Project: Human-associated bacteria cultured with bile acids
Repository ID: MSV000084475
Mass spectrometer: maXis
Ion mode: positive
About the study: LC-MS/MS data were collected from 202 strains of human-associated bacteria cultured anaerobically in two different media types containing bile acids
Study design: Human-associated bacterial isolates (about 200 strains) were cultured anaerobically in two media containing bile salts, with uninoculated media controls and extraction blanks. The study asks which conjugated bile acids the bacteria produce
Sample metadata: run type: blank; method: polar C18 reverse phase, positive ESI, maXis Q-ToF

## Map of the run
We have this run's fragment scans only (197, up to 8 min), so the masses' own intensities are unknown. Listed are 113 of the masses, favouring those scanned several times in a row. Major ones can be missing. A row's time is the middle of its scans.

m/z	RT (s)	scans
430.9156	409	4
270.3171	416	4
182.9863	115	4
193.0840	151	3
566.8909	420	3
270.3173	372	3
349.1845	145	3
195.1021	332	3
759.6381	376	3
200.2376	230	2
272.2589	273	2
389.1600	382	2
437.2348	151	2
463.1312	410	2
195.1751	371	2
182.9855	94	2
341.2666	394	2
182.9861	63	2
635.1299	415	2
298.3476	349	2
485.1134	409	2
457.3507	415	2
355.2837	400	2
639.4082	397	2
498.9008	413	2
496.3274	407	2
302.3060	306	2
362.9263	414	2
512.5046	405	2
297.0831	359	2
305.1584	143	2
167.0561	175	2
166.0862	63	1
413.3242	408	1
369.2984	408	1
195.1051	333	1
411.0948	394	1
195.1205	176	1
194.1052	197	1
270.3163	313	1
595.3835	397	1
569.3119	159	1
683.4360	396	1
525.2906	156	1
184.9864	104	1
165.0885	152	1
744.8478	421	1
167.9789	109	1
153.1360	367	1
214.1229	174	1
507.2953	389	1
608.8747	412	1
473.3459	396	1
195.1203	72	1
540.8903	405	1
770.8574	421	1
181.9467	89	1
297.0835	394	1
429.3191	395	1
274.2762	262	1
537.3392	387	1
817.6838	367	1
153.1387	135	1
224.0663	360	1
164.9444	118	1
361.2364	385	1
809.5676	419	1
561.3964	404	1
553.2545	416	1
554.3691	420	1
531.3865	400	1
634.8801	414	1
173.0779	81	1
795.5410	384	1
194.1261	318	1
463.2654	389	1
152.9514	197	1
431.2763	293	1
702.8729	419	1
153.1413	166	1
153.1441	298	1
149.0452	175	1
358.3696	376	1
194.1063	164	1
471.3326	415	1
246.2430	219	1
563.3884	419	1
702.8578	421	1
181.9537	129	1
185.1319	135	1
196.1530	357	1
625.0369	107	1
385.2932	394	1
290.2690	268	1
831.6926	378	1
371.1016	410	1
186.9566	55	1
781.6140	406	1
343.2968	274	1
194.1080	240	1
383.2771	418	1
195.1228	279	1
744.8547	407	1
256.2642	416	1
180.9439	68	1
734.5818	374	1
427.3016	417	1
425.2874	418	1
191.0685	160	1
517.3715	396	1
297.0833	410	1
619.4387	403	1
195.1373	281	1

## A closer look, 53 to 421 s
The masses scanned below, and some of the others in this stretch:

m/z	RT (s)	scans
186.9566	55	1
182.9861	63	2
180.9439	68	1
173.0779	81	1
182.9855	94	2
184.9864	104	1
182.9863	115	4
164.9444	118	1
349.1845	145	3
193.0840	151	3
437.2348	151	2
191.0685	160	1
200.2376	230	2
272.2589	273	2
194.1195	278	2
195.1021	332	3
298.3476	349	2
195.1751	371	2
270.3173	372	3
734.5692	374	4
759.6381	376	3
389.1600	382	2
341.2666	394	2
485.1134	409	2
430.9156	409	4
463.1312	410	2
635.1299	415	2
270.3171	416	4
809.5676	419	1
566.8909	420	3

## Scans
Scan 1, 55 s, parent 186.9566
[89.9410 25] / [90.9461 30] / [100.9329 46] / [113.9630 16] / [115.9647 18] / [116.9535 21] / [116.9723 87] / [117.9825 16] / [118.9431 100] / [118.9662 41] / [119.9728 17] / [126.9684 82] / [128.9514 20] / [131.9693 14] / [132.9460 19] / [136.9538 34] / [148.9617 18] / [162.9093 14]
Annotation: Likely inorganic or metal-containing ion.

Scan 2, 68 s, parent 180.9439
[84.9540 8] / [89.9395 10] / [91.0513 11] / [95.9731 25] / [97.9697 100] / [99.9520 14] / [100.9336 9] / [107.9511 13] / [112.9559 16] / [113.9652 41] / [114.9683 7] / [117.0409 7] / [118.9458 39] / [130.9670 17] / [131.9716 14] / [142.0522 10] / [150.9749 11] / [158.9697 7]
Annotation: Likely inorganic or metal-containing ion.

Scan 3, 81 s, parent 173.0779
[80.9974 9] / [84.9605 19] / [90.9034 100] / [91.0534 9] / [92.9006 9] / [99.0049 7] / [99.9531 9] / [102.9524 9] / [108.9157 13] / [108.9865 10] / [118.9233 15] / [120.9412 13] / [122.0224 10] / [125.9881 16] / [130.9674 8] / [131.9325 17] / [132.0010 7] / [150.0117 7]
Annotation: Ion formula probably C6H14NaO4+. This spectrum alone may not be enough to confirm it. Much of the strong signal is not assigned to this ion.

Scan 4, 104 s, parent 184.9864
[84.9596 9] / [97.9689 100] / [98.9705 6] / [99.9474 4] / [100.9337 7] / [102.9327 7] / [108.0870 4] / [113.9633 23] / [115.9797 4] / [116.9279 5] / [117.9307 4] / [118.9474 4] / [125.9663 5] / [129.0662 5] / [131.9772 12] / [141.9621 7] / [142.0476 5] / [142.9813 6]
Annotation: Likely inorganic or metal-containing ion.

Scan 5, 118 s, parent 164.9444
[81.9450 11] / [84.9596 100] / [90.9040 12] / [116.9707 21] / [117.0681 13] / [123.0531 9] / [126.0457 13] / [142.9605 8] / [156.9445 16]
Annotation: Likely inorganic or metal-containing ion.

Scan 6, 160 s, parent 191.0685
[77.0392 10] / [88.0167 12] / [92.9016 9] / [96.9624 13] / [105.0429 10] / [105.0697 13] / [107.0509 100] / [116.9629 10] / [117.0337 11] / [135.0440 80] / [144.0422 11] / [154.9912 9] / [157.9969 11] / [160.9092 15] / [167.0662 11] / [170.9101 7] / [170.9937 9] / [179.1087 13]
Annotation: No formula scored well. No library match.

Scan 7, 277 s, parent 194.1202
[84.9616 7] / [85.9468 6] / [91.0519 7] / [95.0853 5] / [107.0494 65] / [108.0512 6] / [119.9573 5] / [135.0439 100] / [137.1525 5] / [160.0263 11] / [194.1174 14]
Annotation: The ion is C11H16NO2+.
Peaks:
95.0853 C7H11+
107.0494 C7H7O+
135.0439 C8H7O2+
194.1174 precursor

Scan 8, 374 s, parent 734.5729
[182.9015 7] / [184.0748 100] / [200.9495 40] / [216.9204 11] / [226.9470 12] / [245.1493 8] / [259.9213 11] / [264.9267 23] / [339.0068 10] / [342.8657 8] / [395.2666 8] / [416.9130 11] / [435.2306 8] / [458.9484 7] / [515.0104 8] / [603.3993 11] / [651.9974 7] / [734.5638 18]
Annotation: PC 32:0, C40H80NO8P, [M+H]+; phosphatidylcholine by its class-specific fragments.
Peaks:
184.0748 C12H10NO+
734.5638 precursor

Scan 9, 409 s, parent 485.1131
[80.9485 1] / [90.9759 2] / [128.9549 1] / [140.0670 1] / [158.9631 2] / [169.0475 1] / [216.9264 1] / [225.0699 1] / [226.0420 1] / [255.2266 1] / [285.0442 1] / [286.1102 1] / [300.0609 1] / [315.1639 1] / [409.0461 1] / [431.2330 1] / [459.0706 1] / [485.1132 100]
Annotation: The ion is C23H21F3N2NaO3S+. This ion alone may not settle the call.
Peaks:
409.0461 C21H13F3NaO2S+
485.1132 precursor

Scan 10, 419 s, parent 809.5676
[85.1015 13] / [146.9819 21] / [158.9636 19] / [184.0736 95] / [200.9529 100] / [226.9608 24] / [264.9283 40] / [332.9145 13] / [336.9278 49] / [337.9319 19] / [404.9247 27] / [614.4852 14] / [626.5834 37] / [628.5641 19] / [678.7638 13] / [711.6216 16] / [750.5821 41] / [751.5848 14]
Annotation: No formula scored well. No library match.

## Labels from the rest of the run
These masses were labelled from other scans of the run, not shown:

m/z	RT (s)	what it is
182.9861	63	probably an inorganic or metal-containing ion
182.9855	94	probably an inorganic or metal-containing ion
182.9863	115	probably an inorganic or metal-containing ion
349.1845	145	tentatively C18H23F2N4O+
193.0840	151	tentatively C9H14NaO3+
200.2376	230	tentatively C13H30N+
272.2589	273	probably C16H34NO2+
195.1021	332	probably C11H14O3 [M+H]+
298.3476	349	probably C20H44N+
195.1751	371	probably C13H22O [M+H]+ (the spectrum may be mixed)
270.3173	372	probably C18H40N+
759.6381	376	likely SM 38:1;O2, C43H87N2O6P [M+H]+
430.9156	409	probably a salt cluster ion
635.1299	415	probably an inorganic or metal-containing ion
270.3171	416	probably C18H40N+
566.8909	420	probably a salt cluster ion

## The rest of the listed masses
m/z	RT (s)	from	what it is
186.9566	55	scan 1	probably an inorganic or metal-containing ion
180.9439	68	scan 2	probably an inorganic or metal-containing ion
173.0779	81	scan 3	tentatively C6H14NaO4+ (the spectrum may be mixed)
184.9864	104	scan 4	probably an inorganic or metal-containing ion
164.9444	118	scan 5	probably an inorganic or metal-containing ion
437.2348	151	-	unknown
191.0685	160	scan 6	unknown
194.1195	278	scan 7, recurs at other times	C11H16NO2+ (perhaps background, or a peak's tail)
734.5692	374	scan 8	PC 32:0, C40H80NO8P [M+H]+
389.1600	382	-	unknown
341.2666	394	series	probably an ethoxylated polymer, in a series 44.026 Da apart in neutral mass
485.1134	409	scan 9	probably C23H21F3N2NaO3S+
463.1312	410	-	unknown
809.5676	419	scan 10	unknown